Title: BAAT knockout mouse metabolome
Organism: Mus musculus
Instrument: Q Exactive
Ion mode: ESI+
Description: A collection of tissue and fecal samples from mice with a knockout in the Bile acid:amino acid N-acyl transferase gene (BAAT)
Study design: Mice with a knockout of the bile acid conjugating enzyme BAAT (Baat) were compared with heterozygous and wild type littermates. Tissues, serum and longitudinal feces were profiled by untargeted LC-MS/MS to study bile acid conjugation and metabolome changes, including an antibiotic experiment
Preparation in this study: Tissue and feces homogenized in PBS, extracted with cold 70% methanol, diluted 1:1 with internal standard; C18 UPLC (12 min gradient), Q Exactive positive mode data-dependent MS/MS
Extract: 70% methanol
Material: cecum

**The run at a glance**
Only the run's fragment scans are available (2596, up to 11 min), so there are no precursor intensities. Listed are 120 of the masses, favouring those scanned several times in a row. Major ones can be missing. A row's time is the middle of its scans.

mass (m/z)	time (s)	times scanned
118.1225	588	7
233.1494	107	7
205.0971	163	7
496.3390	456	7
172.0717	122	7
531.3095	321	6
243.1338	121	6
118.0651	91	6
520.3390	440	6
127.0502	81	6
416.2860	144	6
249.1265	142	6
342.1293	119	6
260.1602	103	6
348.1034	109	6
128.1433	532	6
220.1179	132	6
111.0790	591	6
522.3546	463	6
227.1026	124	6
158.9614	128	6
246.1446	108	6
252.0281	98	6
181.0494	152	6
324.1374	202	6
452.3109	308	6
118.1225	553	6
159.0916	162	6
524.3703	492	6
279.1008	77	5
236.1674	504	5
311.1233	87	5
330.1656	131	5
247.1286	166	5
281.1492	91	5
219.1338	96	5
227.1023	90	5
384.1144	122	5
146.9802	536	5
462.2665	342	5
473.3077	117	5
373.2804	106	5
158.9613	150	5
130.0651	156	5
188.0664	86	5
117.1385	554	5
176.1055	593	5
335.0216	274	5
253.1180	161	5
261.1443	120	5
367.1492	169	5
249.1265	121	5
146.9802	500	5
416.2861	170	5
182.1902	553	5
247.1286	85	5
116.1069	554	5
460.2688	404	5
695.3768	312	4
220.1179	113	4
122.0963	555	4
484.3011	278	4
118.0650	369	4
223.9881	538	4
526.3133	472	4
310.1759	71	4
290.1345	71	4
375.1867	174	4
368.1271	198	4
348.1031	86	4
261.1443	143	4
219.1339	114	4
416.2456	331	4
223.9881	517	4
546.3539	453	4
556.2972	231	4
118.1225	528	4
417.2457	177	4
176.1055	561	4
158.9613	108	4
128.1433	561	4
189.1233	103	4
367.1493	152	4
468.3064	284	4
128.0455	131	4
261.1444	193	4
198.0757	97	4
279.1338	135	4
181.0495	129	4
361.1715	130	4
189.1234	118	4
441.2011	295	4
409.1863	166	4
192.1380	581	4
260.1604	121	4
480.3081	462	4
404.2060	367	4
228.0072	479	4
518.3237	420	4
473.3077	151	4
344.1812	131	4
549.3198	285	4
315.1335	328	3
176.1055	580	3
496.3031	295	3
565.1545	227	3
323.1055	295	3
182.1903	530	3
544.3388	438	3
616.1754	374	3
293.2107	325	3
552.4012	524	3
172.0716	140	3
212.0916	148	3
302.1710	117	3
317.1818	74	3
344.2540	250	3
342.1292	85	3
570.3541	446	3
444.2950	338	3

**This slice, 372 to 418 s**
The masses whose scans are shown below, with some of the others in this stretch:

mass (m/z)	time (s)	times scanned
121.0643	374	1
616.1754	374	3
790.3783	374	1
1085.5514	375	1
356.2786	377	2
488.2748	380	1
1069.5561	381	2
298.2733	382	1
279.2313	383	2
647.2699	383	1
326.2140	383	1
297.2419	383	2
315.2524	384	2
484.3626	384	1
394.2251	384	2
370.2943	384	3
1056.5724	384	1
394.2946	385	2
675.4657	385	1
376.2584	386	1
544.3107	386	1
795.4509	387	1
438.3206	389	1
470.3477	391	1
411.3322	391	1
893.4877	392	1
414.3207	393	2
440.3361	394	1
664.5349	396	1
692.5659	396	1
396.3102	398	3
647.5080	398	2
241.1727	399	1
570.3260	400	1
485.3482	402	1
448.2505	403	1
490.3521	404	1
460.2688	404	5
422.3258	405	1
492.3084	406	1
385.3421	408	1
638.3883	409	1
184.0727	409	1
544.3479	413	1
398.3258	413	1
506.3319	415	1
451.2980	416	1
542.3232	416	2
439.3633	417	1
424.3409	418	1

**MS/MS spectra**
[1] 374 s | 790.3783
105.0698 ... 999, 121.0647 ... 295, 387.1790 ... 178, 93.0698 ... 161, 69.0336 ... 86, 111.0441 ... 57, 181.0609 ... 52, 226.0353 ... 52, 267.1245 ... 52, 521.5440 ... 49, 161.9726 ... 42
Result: Best ion formula, uncertain: C44H56NO12+. Another ion of the same compound would help confirm this.
Assigned peaks: 387.1790 C22H27O6+; 226.0353 C9H8NO6+; 121.0647 C8H9O+; 111.0441 C6H7O2+; 105.0698 C8H9+; 93.0698 C7H9+; 69.0336 C4H5O+

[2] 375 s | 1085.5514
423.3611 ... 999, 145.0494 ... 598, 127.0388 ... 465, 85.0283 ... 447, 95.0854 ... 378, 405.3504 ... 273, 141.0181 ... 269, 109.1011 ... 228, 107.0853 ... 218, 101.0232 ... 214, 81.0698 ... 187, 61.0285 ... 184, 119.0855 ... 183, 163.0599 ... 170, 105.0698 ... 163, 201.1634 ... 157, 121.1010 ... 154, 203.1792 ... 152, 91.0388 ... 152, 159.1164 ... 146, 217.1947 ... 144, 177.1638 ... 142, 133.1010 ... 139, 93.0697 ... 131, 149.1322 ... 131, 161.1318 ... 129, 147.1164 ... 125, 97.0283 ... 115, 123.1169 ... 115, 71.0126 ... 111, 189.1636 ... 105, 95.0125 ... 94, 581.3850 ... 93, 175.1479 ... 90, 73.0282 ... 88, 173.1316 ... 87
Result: Ion C54H85O22+, likely [M+H]+ of C54H84O22; structure open.
Assigned peaks: 423.3611 C30H47O+; 405.3504 C30H45+; 217.1947 C16H25+; 203.1792 C15H23+; 201.1634 C15H21+; 189.1636 C14H21+; 177.1638 C13H21+; 175.1479 C13H19+; 173.1316 C13H17+; 163.0599 C6H11O5+; 161.1318 C12H17+; 159.1164 C12H15+; 149.1322 C11H17+; 147.1164 C11H15+; 145.0494 C6H9O4+; 141.0181 C6H5O4+; 133.1010 C10H13+; 127.0388 C6H7O3+; 123.1169 C9H15+; 121.1010 C9H13+; 119.0855 C9H11+; 109.1011 C8H13+; 107.0853 C8H11+; 105.0698 C8H9+; 101.0232 C4H5O3+; 97.0283 C5H5O2+; 95.0854 C7H11+; 95.0125 C5H3O2+; 93.0697 C7H9+; 91.0388 C3H7O3+; 85.0283 C4H5O2+; 81.0698 C6H9+; 73.0282 C3H5O2+; 71.0126 C3H3O2+; 61.0285 C2H5O2+
Chance of each structure for C54H84O22 [M+H]+: CC1=C(O)C(=O)CC(OC2CC(C)(C)CC3C4=CCC5C6(C)CCC(OC7OC(C(=O)O)C(O)C(O)C7OC7OC(CO)C(O)C(O)C7OC7OC(CO)C(O)C(O)C7O)C(C)(CO)C6CCC5(C)C4(C)CCC23C)O1, p=0.23; CC1=C(O)C(=O)CC(OC23CCC(C)(C)CC2C2=CCC4C5(C)CCC(OC6OC(C(=O)O)C(O)C(O)C6OC6OC(CO)C(O)C(O)C6OC6OC(CO)C(O)C(O)C6O)C(C)(CO)C5CCC4(C)C2(C)CC3C)O1, p=0.03; not listed, p=0.74

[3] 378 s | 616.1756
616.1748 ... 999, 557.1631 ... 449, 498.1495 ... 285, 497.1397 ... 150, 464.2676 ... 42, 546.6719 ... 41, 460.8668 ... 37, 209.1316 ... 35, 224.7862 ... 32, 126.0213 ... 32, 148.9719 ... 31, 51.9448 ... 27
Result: Tentative formulas, best first: C28H30N3O13+, score 0.12.

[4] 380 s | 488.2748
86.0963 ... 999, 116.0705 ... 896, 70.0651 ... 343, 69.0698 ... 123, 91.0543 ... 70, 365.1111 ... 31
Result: Ion C26H38N3O6+, likely [M+H]+ of C26H37N3O6; structure open. Class: Carboxylic acids and derivatives.
Assigned peaks: 116.0705 C5H10NO2+; 91.0543 C7H7+; 86.0963 C5H12N+; 70.0651 C4H8N+; 69.0698 C5H9+
Chance of each structure for C26H37N3O6 [M+H]+: CCC(C)C(NC(=O)C(=O)Cc1ccccc1)C(=O)NC(C(=O)N1CCCC1C(=O)O)C(C)CC (in silico), p=0.09; CCC(C)C(NC(=O)C(CC(C)C)NC(=O)C(=O)Cc1ccccc1)C(=O)N1CCCC1C(=O)O (in silico), p=0.03; not listed, p=0.88

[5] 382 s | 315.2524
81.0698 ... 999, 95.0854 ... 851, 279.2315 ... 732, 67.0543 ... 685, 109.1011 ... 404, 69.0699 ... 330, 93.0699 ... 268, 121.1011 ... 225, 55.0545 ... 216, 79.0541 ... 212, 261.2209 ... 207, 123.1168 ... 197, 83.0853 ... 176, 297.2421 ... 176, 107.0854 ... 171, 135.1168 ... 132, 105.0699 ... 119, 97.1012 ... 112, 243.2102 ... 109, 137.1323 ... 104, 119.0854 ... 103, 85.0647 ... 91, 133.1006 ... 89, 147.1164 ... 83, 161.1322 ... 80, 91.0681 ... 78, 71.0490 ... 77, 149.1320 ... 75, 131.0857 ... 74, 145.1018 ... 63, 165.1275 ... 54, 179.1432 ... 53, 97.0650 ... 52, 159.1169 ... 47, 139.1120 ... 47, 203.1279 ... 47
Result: A weak lead: FA 18:1;O2, C18H34O4, [M+H]+.
Assigned peaks: 297.2421 C18H33O3+ loss of H2O; 279.2315 C18H31O2+ loss of 2 H2O; 261.2209 C18H29O+ loss of 3 H2O; 243.2102 C18H27+; 203.1279 C10H19O4+; 165.1275 C11H17O+; 161.1322 C12H17+; 159.1169 C12H15+; 149.1320 C11H17+; 147.1164 C11H15+; 145.1018 C11H13+; 139.1120 C9H15O+; 137.1323 C10H17+; 135.1168 C10H15+; 133.1006 C10H13+; 131.0857 C10H11+; 123.1168 C9H15+; 121.1011 C9H13+; 119.0854 C9H11+; 109.1011 C8H13+; 107.0854 C8H11+; 105.0699 C8H9+; 97.1012 C7H13+; 97.0650 C6H9O+; 95.0854 C7H11+; 93.0699 C7H9+; 85.0647 C5H9O+; 83.0853 C6H11+; 81.0698 C6H9+; 79.0541 C6H7+; 71.0490 C4H7O+; 69.0699 C5H9+; 67.0543 C5H7+; 55.0545 C4H7+

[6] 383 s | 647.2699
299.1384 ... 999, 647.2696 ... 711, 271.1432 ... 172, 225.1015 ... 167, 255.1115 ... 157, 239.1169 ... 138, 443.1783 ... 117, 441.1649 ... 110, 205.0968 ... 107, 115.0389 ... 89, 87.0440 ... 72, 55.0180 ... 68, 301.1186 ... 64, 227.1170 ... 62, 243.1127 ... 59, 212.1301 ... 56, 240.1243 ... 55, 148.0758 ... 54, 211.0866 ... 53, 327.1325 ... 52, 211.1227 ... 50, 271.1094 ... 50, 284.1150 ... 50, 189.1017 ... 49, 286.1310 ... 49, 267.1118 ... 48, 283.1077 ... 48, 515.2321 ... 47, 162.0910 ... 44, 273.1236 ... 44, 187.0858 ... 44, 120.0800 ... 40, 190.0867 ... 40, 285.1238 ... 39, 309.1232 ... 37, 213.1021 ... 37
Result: Fragments with one fitting formula: 115.0389 C5H7O3+, 87.0440 C4H7O2+, 55.0180 C3H3O+.

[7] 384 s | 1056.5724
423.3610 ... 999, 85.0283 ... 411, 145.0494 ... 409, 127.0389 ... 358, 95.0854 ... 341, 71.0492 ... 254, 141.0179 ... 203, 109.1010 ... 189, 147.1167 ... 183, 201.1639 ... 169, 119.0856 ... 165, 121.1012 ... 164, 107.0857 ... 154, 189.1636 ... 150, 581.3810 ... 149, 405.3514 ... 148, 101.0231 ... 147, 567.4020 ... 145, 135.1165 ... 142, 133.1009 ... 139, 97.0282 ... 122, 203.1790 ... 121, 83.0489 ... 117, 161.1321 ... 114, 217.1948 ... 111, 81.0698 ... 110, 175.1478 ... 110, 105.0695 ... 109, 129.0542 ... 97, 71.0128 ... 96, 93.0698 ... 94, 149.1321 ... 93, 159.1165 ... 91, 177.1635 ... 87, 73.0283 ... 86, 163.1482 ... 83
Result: Ion C53H86NO20+, likely [M+NH4]+ of C53H82O20; structure open.
Assigned peaks: 581.3810 C36H53O6+; 423.3610 C30H47O+; 405.3514 C30H45+; 217.1948 C16H25+; 203.1790 C15H23+; 201.1639 C15H21+; 189.1636 C14H21+; 177.1635 C13H21+; 175.1478 C13H19+; 163.1482 C12H19+; 161.1321 C12H17+; 159.1165 C12H15+; 149.1321 C11H17+; 147.1167 C11H15+; 145.0494 C6H9O4+; 141.0179 C6H5O4+; 135.1165 C10H15+; 133.1009 C10H13+; 129.0542 C6H9O3+; 127.0389 C6H7O3+; 121.1012 C9H13+; 119.0856 C9H11+; 109.1010 C8H13+; 107.0857 C8H11+; 105.0695 C8H9+; 101.0231 C4H5O3+; 97.0282 C5H5O2+; 95.0854 C7H11+; 93.0698 C7H9+; 85.0283 C4H5O2+; 83.0489 C5H7O+; 81.0698 C6H9+; 73.0283 C3H5O2+; 71.0492 C4H7O+; 71.0128 C3H3O2+
Chance of each structure for C53H82O20 [M+NH4]+: 3-Rha(1-2)Ara(1-2)GluA-22-DDMP Soyasaponenol B (NMR), CC1=C(O)C(=O)CC(OC2CC(C)(C)CC3C4=CCC5C6(C)CCC(OC7OC(C(=O)O)C(O)C(O)C7OC7OCC(O)C(O)C7OC7OC(C)C(O)C(O)C7O)C(C)(CO)C6CCC5(C)C4(C)CCC23C)O1, p=0.17; not listed, p=0.83

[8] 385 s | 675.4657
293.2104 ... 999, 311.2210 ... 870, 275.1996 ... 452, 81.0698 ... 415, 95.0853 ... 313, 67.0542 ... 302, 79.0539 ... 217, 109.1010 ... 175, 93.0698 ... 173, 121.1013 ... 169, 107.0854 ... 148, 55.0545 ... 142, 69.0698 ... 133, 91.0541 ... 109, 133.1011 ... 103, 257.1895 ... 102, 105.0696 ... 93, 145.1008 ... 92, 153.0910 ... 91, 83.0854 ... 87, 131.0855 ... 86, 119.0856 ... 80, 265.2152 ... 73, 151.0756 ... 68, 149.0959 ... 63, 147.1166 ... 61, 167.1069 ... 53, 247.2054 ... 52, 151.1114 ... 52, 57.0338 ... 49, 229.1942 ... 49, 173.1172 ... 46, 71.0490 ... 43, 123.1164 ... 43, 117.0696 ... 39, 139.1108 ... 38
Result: Tentative formulas, best first: C36H67O11+, score 0.74. If right, neutral C36H66O11, [M+H]+. Under C36H67O11+: assigned ions: 311.2210 C18H31O4+, 293.2104 C18H29O3+, 275.1996 C18H27O2+, 265.2152 C17H29O2+, 257.1895 C18H25O+, 247.2054 C17H27O+, 229.1942 C17H25+, 173.1172 C9H17O3+, 167.1069 C10H15O2+, 153.0910 C9H13O2+, 151.1114 C10H15O+, 151.0756 C9H11O2+, 149.0959 C10H13O+, 147.1166 C11H15+, 145.1008 C11H13+, 133.1011 C10H13+, 131.0855 C10H11+, 123.1164 C9H15+, 121.1013 C9H13+, 119.0856 C9H11+, 109.1010 C8H13+, 107.0854 C8H11+, 105.0696 C8H9+, 95.0853 C7H11+, 93.0698 C7H9+, 91.0541 C7H7+, 83.0854 C6H11+, 81.0698 C6H9+, 79.0539 C6H7+, 71.0490 C4H7O+, 69.0698 C5H9+, 67.0542 C5H7+, 57.0338 C3H5O+, 55.0545 C4H7+.

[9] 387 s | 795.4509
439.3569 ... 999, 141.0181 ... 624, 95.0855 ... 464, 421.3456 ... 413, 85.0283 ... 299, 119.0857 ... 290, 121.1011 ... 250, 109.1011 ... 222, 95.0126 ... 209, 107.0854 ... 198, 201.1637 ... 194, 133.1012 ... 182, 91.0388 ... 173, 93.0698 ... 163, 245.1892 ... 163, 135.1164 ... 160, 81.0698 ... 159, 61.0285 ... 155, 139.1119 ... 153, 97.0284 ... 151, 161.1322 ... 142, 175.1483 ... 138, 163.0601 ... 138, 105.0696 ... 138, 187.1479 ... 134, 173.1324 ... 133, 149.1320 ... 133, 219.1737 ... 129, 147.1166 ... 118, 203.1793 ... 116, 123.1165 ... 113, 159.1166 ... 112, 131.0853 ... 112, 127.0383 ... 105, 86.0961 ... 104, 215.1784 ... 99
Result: Fragments with one fitting formula: 173.1324 C13H17+, 163.0601 C6H11O5+, 161.1322 C12H17+, 159.1166 C12H15+, 149.1320 C11H17+, 147.1166 C11H15+, 141.0181 C6H5O4+, 139.1119 C9H15O+, 135.1164 C10H15+, 133.1012 C10H13+, 131.0853 C10H11+, 123.1165 C9H15+, 121.1011 C9H13+, 119.0857 C9H11+, 109.1011 C8H13+, 107.0854 C8H11+, 105.0696 C8H9+, 97.0284 C5H5O2+, 95.0855 C7H11+, 95.0126 C5H3O2+, 93.0698 C7H9+, 91.0388 C3H7O3+, 86.0961 C5H12N+, 85.0283 C4H5O2+, 81.0698 C6H9+, 61.0285 C2H5O2+.

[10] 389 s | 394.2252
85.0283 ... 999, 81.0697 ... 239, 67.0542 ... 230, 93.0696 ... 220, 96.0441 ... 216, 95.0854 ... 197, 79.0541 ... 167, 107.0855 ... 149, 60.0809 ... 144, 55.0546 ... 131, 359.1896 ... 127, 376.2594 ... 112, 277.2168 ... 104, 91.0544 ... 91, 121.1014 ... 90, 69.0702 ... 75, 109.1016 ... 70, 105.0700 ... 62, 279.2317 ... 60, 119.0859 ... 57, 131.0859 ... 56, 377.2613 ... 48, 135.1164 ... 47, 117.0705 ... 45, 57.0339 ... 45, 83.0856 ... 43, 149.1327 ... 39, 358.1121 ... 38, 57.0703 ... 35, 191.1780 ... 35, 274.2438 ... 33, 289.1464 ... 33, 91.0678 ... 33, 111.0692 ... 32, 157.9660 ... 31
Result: Ion formula C18H36NO6S+; adduct and structure open. A better scan would help confirm this.
Assigned peaks: 359.1896 C18H31O5S+ loss of H2O + NH3; 135.1164 C10H15+; 131.0859 C10H11+; 121.1014 C9H13+; 119.0859 C9H11+; 117.0705 C9H9+; 109.1016 C8H13+; 107.0855 C8H11+; 105.0700 C8H9+; 95.0854 C7H11+; 93.0696 C7H9+; 91.0544 C7H7+; 85.0283 C4H5O2+; 83.0856 C6H11+; 81.0697 C6H9+; 79.0541 C6H7+; 69.0702 C5H9+; 67.0542 C5H7+; 57.0339 C3H5O+; 55.0546 C4H7+

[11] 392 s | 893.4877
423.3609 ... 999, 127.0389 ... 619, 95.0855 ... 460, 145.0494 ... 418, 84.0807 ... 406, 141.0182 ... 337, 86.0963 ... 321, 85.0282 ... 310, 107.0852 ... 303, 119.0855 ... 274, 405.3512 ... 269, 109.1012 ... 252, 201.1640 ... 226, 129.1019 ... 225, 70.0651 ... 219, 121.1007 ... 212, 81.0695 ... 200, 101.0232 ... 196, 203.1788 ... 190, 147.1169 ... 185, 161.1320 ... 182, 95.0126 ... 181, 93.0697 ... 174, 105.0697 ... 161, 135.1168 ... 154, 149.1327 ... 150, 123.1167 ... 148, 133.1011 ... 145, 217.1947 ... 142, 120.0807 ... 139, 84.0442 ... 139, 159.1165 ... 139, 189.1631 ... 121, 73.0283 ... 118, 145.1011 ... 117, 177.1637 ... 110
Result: Fragments with one fitting formula: 161.1320 C12H17+, 159.1165 C12H15+, 149.1327 C11H17+, 147.1169 C11H15+, 145.1011 C11H13+, 145.0494 C6H9O4+, 141.0182 C6H5O4+, 135.1168 C10H15+, 133.1011 C10H13+, 129.1019 C6H13N2O+, 127.0389 C6H7O3+, 123.1167 C9H15+, 121.1007 C9H13+, 120.0807 C8H10N+, 119.0855 C9H11+, 109.1012 C8H13+, 107.0852 C8H11+, 105.0697 C8H9+, 101.0232 C4H5O3+, 95.0855 C7H11+, 95.0126 C5H3O2+, 93.0697 C7H9+, 86.0963 C5H12N+, 85.0282 C4H5O2+, 84.0807 C5H10N+, 84.0442 C4H6NO+, 81.0695 C6H9+, 73.0283 C3H5O2+, 70.0651 C4H8N+.

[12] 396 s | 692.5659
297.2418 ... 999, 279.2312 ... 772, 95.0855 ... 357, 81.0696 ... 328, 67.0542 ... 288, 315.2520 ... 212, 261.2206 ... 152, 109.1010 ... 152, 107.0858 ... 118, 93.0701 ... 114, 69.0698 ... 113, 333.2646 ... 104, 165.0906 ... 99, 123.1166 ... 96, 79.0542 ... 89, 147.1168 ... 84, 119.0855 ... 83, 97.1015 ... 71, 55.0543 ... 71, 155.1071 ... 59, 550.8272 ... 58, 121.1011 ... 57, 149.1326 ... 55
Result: Best ion formula, uncertain: C38H78NO9+.
Assigned peaks: 315.2520 C18H35O4+; 297.2418 C18H33O3+; 279.2312 C18H31O2+; 261.2206 C18H29O+; 165.0906 C10H13O2+; 155.1071 C9H15O2+; 149.1326 C11H17+; 147.1168 C11H15+; 123.1166 C9H15+; 121.1011 C9H13+; 119.0855 C9H11+; 109.1010 C8H13+; 107.0858 C8H11+; 97.1015 C7H13+; 95.0855 C7H11+; 93.0701 C7H9+; 81.0696 C6H9+; 79.0542 C6H7+; 69.0698 C5H9+; 67.0542 C5H7+; 55.0543 C4H7+

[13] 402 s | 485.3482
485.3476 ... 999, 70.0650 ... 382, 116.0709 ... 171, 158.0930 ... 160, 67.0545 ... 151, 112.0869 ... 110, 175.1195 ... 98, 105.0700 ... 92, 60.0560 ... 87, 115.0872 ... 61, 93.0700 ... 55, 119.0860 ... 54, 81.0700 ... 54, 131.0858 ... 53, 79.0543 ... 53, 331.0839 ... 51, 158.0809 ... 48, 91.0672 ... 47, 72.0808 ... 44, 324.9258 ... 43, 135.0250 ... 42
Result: A weak lead: FA 22:6 amide of arginine, C28H44N4O3, [M+H]+.
Assigned peaks: 485.3476 C28H45N4O3+ (precursor); 175.1195 C6H15N4O2+; 158.0930 C6H12N3O2+; 158.0809 C7H12NO3+; 131.0858 C10H11+; 119.0860 C9H11+; 116.0709 C5H10NO2+; 115.0872 C5H11N2O+; 112.0869 C5H10N3+; 105.0700 C8H9+; 93.0700 C7H9+; 81.0700 C6H9+; 79.0543 C6H7+; 72.0808 C4H10N+; 70.0650 C4H8N+; 67.0545 C5H7+

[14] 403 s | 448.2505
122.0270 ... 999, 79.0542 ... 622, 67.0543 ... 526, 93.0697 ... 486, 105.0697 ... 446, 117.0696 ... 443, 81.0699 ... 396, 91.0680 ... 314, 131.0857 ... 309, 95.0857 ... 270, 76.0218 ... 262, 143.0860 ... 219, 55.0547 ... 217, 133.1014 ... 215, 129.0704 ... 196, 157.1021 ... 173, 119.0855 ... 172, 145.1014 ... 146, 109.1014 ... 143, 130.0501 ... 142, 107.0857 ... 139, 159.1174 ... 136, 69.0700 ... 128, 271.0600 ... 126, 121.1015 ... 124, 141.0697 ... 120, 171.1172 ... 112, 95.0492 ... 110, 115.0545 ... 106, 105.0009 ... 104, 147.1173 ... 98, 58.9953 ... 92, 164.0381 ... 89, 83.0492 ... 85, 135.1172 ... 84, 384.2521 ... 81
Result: Best ion formula, uncertain: C25H36NO6+. The selected precursor is its M+2 isotope peak.

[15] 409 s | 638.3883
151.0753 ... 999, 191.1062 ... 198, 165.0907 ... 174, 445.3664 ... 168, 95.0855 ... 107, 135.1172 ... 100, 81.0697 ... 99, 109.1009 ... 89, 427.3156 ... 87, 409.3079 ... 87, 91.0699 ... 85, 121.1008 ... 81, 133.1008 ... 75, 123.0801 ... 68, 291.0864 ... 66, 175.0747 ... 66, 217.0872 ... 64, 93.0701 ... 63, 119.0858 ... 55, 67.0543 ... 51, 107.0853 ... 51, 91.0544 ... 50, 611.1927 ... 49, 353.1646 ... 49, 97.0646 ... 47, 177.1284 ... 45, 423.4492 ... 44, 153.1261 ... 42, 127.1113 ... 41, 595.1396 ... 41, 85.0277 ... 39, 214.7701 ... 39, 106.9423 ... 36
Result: Ion C34H56NO10+, likely [M+NH4]+ of C34H52O10; structure open. Class: Prenol lipids.
Assigned peaks: 445.3664 C29H49O3+; 291.0864 C15H15O6+; 191.1062 C12H15O2+; 175.0747 C11H11O2+; 165.0907 C10H13O2+; 151.0753 C9H11O2+; 135.1172 C10H15+; 133.1008 C10H13+; 127.1113 C8H15O+; 123.0801 C8H11O+; 121.1008 C9H13+; 119.0858 C9H11+; 109.1009 C8H13+; 107.0853 C8H11+; 97.0646 C6H9O+; 95.0855 C7H11+; 93.0701 C7H9+; 91.0544 C7H7+; 81.0697 C6H9+; 67.0543 C5H7+

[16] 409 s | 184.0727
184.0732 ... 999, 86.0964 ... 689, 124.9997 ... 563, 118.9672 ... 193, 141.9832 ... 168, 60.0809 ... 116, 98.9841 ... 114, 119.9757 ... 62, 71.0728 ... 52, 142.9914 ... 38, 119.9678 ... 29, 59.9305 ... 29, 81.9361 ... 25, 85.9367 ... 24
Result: Ion formula C5H15NO4P+; adduct and structure open.
Assigned peaks: 184.0732 C5H15NO4P+ (precursor); 124.9997 C2H6O4P+ loss of C3H9N; 98.9841 H4O4P+ loss of C5H11N; 86.0964 C5H12N+ loss of H3PO4; 60.0809 C3H10N+

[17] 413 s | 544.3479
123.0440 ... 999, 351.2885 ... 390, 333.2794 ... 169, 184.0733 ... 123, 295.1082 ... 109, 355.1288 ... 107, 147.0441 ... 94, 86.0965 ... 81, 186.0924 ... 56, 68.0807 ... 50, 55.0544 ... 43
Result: Ion C28H50NO9+, likely [M+NH4]+ of C28H46O9; structure open.
Assigned peaks: 351.2885 C22H39O3+; 333.2794 C22H37O2+; 147.0441 C9H7O2+; 123.0440 C7H7O2+; 55.0544 C4H7+

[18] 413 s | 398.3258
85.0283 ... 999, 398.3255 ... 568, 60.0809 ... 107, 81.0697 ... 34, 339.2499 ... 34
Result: Ion formula C23H44NO4+; adduct and structure open. Class: Fatty Acyls.
Assigned peaks: 398.3255 C23H44NO4+ (precursor); 85.0283 C4H5O2+; 60.0809 C3H10N+

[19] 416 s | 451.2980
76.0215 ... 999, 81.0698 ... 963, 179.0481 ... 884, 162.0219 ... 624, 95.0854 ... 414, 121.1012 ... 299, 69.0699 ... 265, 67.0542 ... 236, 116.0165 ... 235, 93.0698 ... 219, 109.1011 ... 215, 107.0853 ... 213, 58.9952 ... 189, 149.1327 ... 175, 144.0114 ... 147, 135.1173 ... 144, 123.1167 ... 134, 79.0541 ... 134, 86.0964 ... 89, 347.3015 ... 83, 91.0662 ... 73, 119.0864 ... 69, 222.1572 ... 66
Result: Ion C25H43N2O3S+, likely [M+H]+ of C25H42N2O3S; structure open. Class: Carboxylic acids and derivatives.
Assigned peaks: 162.0219 C5H8NO3S+; 149.1327 C11H17+; 144.0114 C5H6NO2S+; 135.1173 C10H15+; 123.1167 C9H15+; 121.1012 C9H13+; 119.0864 C9H11+; 116.0165 C4H6NOS+; 109.1011 C8H13+; 107.0853 C8H11+; 95.0854 C7H11+; 93.0698 C7H9+; 86.0964 C5H12N+; 81.0698 C6H9+; 79.0541 C6H7+; 76.0215 C2H6NS+; 69.0699 C5H9+; 67.0542 C5H7+; 58.9952 C2H3S+
Chance of each structure for C25H42N2O3S [M+H]+: S-[(2E,6E,10E)-geranylgeranyl]-cysteinylglycine, CC(C)=CCCC(C)=CCCC(C)=CCCC(C)=CCSCC(N)C(=O)NCC(=O)O, p=0.47; not listed, p=0.53

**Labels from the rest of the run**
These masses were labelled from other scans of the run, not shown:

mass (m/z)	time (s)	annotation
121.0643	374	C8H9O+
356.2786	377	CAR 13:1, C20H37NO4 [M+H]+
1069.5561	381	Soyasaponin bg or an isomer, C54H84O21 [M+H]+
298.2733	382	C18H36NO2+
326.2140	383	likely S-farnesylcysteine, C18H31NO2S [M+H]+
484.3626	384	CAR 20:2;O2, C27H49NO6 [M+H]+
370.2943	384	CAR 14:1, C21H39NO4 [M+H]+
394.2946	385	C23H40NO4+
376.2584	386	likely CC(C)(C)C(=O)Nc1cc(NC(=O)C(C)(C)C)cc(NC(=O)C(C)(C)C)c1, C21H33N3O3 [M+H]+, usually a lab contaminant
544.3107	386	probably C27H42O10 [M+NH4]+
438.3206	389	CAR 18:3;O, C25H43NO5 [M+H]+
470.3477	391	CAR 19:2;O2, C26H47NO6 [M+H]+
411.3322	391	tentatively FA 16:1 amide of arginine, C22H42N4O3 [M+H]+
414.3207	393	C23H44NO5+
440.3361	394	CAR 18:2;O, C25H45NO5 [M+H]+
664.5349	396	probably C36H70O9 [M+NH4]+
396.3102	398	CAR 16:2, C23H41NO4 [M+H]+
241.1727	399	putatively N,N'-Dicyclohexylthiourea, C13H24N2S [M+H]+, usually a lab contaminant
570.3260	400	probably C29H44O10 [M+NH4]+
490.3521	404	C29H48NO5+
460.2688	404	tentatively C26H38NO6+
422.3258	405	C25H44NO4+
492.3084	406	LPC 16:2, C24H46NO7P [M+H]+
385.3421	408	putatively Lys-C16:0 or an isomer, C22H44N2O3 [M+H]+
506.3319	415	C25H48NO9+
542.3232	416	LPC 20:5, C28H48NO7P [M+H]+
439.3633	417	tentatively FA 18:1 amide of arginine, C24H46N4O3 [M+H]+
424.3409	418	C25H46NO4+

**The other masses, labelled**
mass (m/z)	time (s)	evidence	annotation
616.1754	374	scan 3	unknown
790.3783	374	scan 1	tentatively C44H56NO12+
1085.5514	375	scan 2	probably C54H84O22 [M+H]+
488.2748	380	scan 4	probably C26H37N3O6 [M+H]+
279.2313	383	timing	probably [M+H-2H2O]+ of the molecule that gives 315.2524 (tentatively FA 18:1;O2)
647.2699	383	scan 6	unknown
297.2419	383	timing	probably [M+H-H2O]+ of the molecule that gives 315.2524 (tentatively FA 18:1;O2)
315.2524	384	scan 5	tentatively FA 18:1;O2, C18H34O4 [M+H]+
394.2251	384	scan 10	probably C18H36NO6S+
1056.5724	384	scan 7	probably C53H82O20 [M+NH4]+
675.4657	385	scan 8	unknown
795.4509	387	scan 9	unknown
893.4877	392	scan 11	unknown
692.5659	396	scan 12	tentatively C38H78NO9+
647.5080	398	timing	probably [M+H]+ of the molecule that gives 664.5349 (C36H70O9)
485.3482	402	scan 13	tentatively FA 22:6 amide of arginine, C28H44N4O3 [M+H]+
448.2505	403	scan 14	perhaps an isotope peak of C25H36NO6+
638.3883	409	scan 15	probably C34H52O10 [M+NH4]+
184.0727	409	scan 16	C5H15NO4P+
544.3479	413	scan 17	probably C28H46O9 [M+NH4]+
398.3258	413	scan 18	C23H44NO4+
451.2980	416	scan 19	probably C25H42N2O3S [M+H]+

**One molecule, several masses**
- At 384 s, 3 masses probably come from one molecule, tentatively FA 18:1;O2 (C18H34O4): 315.2524 [M+H]+, 297.2419 [M+H-H2O]+ and 279.2313 [M+H-2H2O]+.
- At 396 s, 2 masses probably come from one molecule, C36H70O9: 664.5349 [M+NH4]+ and 647.5080 [M+H]+.